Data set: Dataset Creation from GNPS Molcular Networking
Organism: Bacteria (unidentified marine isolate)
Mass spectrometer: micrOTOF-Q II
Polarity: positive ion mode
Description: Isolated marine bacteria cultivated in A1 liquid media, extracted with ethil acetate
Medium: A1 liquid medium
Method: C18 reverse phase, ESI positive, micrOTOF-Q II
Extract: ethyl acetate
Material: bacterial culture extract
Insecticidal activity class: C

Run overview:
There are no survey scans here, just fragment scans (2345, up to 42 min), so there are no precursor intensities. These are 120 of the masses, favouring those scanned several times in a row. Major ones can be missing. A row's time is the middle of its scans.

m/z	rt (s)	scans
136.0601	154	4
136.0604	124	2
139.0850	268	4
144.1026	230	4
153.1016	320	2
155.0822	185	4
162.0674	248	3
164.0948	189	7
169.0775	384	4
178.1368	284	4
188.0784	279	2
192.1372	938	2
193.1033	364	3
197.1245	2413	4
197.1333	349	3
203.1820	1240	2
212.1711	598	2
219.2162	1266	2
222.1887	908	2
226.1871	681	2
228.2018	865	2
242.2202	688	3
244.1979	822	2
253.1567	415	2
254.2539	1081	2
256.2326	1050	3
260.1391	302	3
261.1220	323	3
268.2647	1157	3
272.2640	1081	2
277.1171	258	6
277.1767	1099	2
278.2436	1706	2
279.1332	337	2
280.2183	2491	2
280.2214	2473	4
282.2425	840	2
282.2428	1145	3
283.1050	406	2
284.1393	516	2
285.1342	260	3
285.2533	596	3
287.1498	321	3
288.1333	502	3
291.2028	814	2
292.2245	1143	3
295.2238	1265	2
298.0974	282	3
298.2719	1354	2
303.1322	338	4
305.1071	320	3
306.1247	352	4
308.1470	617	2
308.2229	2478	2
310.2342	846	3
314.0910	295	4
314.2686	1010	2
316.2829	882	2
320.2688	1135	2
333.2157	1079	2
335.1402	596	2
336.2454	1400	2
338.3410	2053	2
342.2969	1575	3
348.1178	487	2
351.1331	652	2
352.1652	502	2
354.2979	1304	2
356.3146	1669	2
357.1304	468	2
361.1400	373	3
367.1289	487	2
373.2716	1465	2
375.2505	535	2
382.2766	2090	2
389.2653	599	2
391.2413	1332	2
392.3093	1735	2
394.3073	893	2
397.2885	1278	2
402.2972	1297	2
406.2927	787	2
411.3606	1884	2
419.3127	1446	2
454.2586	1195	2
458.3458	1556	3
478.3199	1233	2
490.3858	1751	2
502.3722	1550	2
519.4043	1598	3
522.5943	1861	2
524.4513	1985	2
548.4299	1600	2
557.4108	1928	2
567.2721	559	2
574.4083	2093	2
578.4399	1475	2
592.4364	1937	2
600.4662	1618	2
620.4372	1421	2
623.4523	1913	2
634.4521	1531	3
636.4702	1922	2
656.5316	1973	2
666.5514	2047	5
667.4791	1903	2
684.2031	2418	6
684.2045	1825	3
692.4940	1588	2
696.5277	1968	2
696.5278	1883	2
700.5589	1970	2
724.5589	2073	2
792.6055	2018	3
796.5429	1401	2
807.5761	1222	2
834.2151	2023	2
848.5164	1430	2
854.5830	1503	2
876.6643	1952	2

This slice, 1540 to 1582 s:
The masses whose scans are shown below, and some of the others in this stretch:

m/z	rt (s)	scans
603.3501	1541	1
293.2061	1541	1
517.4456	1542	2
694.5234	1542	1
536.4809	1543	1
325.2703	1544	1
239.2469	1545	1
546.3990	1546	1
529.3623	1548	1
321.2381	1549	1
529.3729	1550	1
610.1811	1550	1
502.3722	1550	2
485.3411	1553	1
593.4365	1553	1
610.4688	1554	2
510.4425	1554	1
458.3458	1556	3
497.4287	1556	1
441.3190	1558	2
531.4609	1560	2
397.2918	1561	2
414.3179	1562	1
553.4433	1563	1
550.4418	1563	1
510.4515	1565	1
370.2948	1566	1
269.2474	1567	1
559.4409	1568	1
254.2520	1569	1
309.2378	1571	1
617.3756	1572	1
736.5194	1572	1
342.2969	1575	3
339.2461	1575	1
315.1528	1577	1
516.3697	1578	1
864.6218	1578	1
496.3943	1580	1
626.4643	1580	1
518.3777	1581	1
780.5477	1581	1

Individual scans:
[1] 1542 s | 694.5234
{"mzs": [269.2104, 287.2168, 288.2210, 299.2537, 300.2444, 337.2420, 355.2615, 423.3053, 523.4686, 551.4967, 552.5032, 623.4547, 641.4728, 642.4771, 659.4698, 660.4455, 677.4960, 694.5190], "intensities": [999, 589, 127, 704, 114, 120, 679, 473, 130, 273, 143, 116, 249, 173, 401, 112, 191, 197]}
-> Formula candidates: C35H72N3O10+ 0.09. Mass differences fit NH3 to 677.4960.

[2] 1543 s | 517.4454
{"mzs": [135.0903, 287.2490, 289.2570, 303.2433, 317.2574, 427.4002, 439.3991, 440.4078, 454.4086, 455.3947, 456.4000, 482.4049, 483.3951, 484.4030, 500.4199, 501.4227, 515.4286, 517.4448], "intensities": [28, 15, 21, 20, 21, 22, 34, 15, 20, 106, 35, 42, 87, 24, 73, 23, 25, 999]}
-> Formula candidates: C31H57N4O2+ 0.42. Mass differences fit NH3 to 500.4199, H2O + NH3 to 482.4049, C6H6 to 439.3991.

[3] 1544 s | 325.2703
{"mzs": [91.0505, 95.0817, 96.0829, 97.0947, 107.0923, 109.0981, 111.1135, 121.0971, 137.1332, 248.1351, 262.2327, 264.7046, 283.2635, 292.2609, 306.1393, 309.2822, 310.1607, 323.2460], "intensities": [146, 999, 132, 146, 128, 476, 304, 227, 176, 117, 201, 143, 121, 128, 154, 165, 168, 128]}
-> Fragments with one fitting formula: 137.1332 C10H17+.

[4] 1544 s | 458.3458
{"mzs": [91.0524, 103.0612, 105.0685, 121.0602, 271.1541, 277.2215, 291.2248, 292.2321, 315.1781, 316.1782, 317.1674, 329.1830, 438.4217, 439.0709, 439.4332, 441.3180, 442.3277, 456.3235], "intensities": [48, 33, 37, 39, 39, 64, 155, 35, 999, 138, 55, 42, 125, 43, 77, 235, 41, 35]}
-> Likely formula C25H44O6 ([M+NH4]+, ion C25H48NO6+). (p = 0.87).
Fragment ions: 441.3180: C25H45O6+ (NH3 lost); 315.1781: C16H27O6+; 91.0524: C7H7+
Chance of each structure for C25H44O6 [M+NH4]+: CCCCCCC(C)(C)c1ccc(OCCOCCOCCOCCOCCO)cc1 (25%); CCCCCCCCCc1ccc(OCCOCCOCCOCCOCCO)cc1 (11%); CCCCCC(C)(CC)c1ccc(OCCOCCOCCOCCOCCO)cc1 (4%); not listed (60%)

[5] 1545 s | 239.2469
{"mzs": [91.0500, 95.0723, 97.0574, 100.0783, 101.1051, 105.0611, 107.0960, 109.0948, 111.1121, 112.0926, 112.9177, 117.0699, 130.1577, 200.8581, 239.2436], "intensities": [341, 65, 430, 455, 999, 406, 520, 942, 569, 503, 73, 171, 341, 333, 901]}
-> Fragments with one fitting formula: 130.1577 C8H20N+, 101.1051 C5H13N2+.

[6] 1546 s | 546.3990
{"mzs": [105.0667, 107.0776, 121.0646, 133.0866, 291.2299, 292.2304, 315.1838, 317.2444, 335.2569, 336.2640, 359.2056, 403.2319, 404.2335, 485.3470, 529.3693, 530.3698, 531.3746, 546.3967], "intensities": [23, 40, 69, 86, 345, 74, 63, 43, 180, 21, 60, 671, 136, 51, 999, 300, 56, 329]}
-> Likely formula C29H52O8 ([M+NH4]+, ion C29H56NO8+). (p = 0.89). Likely class: Benzene and substituted derivatives.
Fragment ions: 546.3967: precursor; 529.3693: C29H53O8+ (NH3 lost); 485.3470: C27H49O7+ (C2H7NO lost); 403.2319: C20H35O8+; 359.2056: C18H31O7+; 291.2299: C19H31O2+; 121.0646: C8H9O+
Chance of each structure for C29H52O8 [M+NH4]+: CCCCCCC(C)(C)c1ccc(OCCOCCOCCOCCOCCOCCOCCO)cc1 (6%); CCCCCCCCCc1ccc(OCCOCCOCCOCCOCCOCCOCCO)cc1 (5%); not listed (89%)

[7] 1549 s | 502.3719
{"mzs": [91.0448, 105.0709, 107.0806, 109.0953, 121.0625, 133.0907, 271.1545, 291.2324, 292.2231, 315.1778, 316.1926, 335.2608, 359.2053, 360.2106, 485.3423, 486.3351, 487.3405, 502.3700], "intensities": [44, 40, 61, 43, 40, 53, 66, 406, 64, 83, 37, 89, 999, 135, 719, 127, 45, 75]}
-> Likely formula C27H48O7 ([M+NH4]+, ion C27H52NO7+). (p = 0.90).
Fragment ions: 502.3700: precursor; 486.3351: C26H48NO7+ (CH4 lost); 485.3423: C27H49O7+ (NH3 lost); 359.2053: C18H31O7+; 315.1778: C16H27O6+; 271.1545: C14H23O5+
Chance of each structure for C27H48O7 [M+NH4]+: CCCCCCC(C)(C)c1ccc(OCCOCCOCCOCCOCCOCCO)cc1 (16%); CCCCCCCCCc1ccc(OCCOCCOCCOCCOCCOCCO)cc1 (4%); not listed (80%)

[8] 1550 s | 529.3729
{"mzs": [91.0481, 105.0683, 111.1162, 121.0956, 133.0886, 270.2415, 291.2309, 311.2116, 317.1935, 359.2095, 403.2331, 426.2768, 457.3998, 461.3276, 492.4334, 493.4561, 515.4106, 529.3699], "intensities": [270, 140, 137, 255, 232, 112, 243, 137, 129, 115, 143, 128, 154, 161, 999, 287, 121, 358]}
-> Appears at about the same time as scan 6, and together they fit one molecule, C29H52O8, as [M+NH4]+ there and [M+H]+ here. The ion is then C29H53O8+.

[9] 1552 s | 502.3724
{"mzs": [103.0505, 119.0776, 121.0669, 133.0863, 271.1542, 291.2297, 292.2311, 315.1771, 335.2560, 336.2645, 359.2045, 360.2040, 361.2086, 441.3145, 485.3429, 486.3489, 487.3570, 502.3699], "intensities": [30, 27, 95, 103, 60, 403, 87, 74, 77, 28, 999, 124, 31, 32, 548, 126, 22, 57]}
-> Likely formula C27H48O7 ([M+NH4]+, ion C27H52NO7+). (p = 0.95).
Fragment ions: 502.3699: precursor; 485.3429: C27H49O7+ (NH3 lost); 360.2040: C17H30NO7+; 359.2045: C18H31O7+; 315.1771: C16H27O6+; 271.1542: C14H23O5+
Chance of each structure for C27H48O7 [M+NH4]+: CCCCCCC(C)(C)c1ccc(OCCOCCOCCOCCOCCOCCO)cc1 (16%); CCCCCCCCCc1ccc(OCCOCCOCCOCCOCCOCCO)cc1 (4%); not listed (80%)

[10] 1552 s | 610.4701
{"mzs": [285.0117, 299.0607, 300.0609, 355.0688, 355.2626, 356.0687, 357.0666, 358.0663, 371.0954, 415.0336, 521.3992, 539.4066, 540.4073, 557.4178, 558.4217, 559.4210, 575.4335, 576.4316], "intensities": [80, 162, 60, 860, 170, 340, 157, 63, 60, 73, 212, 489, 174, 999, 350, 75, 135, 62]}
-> Likely formula C35H60O7 ([M+NH4]+, ion C35H64NO7+). (p = 0.76).
Fragment ions: 575.4335: C35H59O6+ (H2O + NH3 lost); 557.4178: C35H57O5+ (2 H2O + NH3 lost); 539.4066: C35H55O4+; 521.3992: C35H53O3+

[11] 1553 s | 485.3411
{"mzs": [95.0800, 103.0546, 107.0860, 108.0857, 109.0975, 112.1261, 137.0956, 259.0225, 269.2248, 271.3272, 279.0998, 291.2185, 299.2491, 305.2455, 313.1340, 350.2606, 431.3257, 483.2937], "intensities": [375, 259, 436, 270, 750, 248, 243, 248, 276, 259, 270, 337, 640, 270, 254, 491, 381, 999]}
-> Fragments with one fitting formula: 107.0860 C8H11+.

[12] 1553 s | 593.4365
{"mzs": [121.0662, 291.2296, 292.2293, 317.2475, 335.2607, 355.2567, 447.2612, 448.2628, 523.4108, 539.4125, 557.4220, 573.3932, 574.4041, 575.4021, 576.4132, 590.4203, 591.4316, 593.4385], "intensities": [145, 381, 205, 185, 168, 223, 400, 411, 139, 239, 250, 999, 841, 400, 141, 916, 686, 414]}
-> Best ion formula, uncertain: C35H61O7+. This ion alone may not settle the call.

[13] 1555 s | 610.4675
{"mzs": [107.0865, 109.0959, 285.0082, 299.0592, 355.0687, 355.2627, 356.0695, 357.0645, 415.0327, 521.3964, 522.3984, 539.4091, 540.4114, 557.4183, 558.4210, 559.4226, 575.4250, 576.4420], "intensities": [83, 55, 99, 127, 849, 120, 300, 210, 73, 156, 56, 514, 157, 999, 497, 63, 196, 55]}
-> Likely formula C35H60O7 ([M+NH4]+, ion C35H64NO7+). (p = 0.76).
Fragment ions: 575.4250: C35H59O6+ (H2O + NH3 lost); 557.4183: C35H57O5+ (2 H2O + NH3 lost); 539.4091: C35H55O4+; 521.3964: C35H53O3+; 107.0865: C8H11+

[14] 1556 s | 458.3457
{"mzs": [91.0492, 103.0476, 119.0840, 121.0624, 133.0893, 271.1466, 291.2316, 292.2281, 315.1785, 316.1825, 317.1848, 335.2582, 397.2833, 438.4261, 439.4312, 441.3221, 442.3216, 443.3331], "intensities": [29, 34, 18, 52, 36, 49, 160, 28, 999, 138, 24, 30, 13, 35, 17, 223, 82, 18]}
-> Likely formula C25H44O6 ([M+NH4]+, ion C25H48NO6+). (p = 0.93).
Fragment ions: 441.3221: C25H45O6+ (NH3 lost); 315.1785: C16H27O6+; 121.0624: C8H9O+
Chance of each structure for C25H44O6 [M+NH4]+: CCCCCCC(C)(C)c1ccc(OCCOCCOCCOCCOCCO)cc1 (26%); CCCCCCCCCc1ccc(OCCOCCOCCOCCOCCO)cc1 (11%); CCCCCC(C)(CC)c1ccc(OCCOCCOCCOCCOCCO)cc1 (4%); not listed (59%)

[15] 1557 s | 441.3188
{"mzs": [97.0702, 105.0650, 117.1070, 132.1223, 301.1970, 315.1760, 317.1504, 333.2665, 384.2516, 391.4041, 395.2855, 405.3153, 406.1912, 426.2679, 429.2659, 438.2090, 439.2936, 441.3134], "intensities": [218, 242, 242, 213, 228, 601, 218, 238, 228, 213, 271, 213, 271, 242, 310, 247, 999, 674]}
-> This mass peaks at the same time as that of scan 4, and the two masses fit one molecule, C25H44O6, as [M+NH4]+ there and [M+H]+ here. The ion is then C25H45O6+.

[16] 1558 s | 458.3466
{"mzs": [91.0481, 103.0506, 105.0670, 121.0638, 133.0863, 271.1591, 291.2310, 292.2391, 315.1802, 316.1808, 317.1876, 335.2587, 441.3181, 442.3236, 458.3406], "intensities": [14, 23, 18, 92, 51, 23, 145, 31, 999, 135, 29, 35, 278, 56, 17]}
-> Likely formula C25H44O6 ([M+NH4]+, ion C25H48NO6+). (p = 0.93).
Fragment ions: 458.3406: precursor; 441.3181: C25H45O6+ (NH3 lost); 315.1802: C16H27O6+; 121.0638: C8H9O+
Chance of each structure for C25H44O6 [M+NH4]+: CCCCCCC(C)(C)c1ccc(OCCOCCOCCOCCOCCO)cc1 (26%); CCCCCCCCCc1ccc(OCCOCCOCCOCCOCCO)cc1 (11%); CCCCCC(C)(CC)c1ccc(OCCOCCOCCOCCOCCO)cc1 (4%); not listed (59%)

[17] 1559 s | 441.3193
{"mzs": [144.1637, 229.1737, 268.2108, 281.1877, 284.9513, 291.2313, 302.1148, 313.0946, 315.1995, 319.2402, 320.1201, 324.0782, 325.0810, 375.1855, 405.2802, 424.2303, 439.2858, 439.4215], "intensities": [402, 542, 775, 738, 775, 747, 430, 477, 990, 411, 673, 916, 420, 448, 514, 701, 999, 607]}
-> This mass peaks at the same time as that of scan 4, and the two masses fit one molecule, C25H44O6, as [M+NH4]+ there and [M+H]+ here. So this ion is probably C25H45O6+.

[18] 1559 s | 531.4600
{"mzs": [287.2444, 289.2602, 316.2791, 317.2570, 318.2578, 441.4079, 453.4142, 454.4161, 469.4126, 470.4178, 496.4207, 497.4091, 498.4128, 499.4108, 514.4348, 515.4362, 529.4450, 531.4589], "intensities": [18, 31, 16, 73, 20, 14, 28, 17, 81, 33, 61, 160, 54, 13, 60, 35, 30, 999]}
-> Formula candidates: C30H60N4NaO2+ 0.17. Mass differences fit NH3 to 514.4348, H2O + NH3 to 496.4207, C6H6 to 453.4142.

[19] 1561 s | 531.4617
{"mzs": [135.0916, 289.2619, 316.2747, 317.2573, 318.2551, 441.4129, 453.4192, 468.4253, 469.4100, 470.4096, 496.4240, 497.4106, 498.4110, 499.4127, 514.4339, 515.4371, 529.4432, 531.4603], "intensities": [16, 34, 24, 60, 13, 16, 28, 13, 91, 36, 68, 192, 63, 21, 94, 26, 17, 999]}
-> Formula candidates: C32H59N4O2+ 0.48. Mass differences fit NH3 to 514.4339, H2O + NH3 to 496.4240.

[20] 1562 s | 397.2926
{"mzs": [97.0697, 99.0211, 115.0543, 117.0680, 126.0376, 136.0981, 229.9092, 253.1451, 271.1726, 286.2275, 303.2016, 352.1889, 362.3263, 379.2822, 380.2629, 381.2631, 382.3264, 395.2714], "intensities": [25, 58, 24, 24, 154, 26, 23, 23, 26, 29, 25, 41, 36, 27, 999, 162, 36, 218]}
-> Best ion formula, uncertain: C23H41O5+. This ion alone may not settle the call.

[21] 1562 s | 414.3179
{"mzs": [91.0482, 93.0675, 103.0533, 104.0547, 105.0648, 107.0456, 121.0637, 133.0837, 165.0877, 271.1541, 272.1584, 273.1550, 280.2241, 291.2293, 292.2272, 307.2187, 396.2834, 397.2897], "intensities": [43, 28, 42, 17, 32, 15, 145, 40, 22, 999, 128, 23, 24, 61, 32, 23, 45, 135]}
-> Tentatively CCCCCCC(C)(C)c1ccc(OCCOCCOCCOCCO)cc1 or a related isomer (C23H40O5, [M+NH4]+). (p = 0.51).
Fragment ions: 397.2897: C23H41O5+ (NH3 lost); 271.1541: C14H23O5+; 121.0637: C8H9O+; 103.0533: C8H7+
Chance of each structure for C23H40O5 [M+NH4]+: CCCCCCC(C)(C)c1ccc(OCCOCCOCCOCCO)cc1 (41%); not listed (59%)

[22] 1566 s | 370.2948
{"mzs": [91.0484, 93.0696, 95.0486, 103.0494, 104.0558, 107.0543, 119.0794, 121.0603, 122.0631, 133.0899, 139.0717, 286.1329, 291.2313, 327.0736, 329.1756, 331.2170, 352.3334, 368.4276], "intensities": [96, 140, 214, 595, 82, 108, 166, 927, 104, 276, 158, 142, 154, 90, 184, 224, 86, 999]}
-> Best ion formula, uncertain: C21H40NO4+. Some main peaks are unassigned, so the spectrum may be mixed.

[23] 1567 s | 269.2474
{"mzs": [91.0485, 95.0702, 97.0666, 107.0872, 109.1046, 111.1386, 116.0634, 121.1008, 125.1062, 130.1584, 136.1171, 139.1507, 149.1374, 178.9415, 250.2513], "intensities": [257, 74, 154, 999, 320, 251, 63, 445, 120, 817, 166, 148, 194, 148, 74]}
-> No confident match or formula.

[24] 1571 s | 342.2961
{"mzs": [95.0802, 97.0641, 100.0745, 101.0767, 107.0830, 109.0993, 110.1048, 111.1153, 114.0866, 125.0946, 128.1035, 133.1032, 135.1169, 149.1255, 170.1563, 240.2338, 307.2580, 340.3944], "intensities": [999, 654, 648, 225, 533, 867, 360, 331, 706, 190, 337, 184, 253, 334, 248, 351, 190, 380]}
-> Mass differences fit H2O + NH3 to 307.2580. Fragments with one fitting formula: 135.1169 C10H15+, 111.1153 C8H15+.

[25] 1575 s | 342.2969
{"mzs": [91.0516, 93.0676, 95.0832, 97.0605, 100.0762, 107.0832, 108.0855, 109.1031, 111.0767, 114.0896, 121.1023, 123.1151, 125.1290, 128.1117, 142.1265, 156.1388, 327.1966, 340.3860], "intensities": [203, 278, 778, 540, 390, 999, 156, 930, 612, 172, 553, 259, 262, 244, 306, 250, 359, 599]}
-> Fragments with one fitting formula: 121.1023 C9H13+.

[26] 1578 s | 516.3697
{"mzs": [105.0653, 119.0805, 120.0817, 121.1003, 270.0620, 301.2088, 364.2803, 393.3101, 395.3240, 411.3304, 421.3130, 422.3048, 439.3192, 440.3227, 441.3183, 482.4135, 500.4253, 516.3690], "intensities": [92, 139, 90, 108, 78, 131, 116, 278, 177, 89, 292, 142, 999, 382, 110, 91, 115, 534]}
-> Best ion formula, uncertain: C31H50NO5+. (p = 0.60).
Fragment ions: 516.3690: precursor; 439.3192: C29H43O3+ (C2H7NO2 lost); 422.3048: C28H40NO2+; 421.3130: C29H41O2+; 393.3101: C28H41O+; 364.2803: C22H38NO3+; 121.1003: C9H13+; 120.0817: C8H10N+

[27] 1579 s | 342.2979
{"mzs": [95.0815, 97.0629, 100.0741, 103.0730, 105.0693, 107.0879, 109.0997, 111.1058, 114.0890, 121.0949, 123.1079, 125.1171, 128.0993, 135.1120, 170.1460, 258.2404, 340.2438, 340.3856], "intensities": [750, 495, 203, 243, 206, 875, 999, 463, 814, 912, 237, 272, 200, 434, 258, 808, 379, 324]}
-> Fragments with one fitting formula: 121.0949 C4H13N2O2+.

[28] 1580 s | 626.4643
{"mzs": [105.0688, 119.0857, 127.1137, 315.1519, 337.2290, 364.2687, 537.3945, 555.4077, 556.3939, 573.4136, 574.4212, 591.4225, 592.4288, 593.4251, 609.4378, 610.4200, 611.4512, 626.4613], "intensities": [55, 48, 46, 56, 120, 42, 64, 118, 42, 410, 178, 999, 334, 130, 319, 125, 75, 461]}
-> Mass differences fit NH3 to 609.4378, H2O + NH3 to 591.4225.

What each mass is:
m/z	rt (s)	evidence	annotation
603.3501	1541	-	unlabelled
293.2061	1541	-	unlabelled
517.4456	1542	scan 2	unlabelled
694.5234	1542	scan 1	unlabelled
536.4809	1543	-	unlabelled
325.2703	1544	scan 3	unlabelled
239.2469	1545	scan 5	unlabelled
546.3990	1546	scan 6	probably C29H52O8 [M+NH4]+
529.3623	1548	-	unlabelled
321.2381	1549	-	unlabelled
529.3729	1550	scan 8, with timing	probably [M+H]+ of the molecule that gives 546.3990 (C29H52O8)
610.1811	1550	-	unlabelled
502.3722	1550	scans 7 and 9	probably C27H48O7 [M+NH4]+
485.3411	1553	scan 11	unlabelled
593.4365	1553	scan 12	tentatively C35H61O7+
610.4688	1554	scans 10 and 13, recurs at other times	probably C35H60O7 [M+NH4]+ (perhaps background, or a peak's tail)
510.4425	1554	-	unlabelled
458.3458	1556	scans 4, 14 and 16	probably C25H44O6 [M+NH4]+
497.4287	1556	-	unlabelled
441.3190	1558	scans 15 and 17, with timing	probably [M+H]+ of the molecule that gives 458.3458 (C25H44O6)
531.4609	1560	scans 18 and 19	unlabelled
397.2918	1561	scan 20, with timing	probably [M+H]+ of the molecule that gives 414.3179 (tentatively CCCCCCC(C)(C)c1ccc(OCCOCCOCCOCCO)cc1 or an isomer), usually a lab contaminant
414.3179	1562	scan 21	tentatively CCCCCCC(C)(C)c1ccc(OCCOCCOCCOCCO)cc1 or an isomer, C23H40O5 [M+NH4]+, usually a lab contaminant
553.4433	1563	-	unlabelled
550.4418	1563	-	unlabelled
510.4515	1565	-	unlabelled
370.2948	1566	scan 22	tentatively C21H40NO4+ (the spectrum may be mixed)
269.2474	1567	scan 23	unlabelled
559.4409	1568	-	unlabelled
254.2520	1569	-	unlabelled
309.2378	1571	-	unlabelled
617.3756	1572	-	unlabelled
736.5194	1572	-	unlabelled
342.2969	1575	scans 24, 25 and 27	unlabelled
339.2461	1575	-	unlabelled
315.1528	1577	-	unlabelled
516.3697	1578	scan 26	tentatively C31H50NO5+
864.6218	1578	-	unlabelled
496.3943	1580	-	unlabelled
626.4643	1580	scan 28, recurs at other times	unlabelled (perhaps background, or a peak's tail)
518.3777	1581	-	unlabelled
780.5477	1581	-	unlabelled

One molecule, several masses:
- At 1546 s, 2 masses probably come from one molecule, C29H52O8: 546.3990 [M+NH4]+ and 529.3729 [M+H]+.
- At 1556 s, 2 masses probably come from one molecule, C25H44O6: 458.3458 [M+NH4]+ and 441.3190 [M+H]+.
- At 1562 s, 2 masses probably come from one molecule, tentatively CCCCCCC(C)(C)c1ccc(OCCOCCOCCOCCO)cc1 or an isomer (C23H40O5), usually a lab contaminant: 414.3179 [M+NH4]+ and 397.2918 [M+H]+.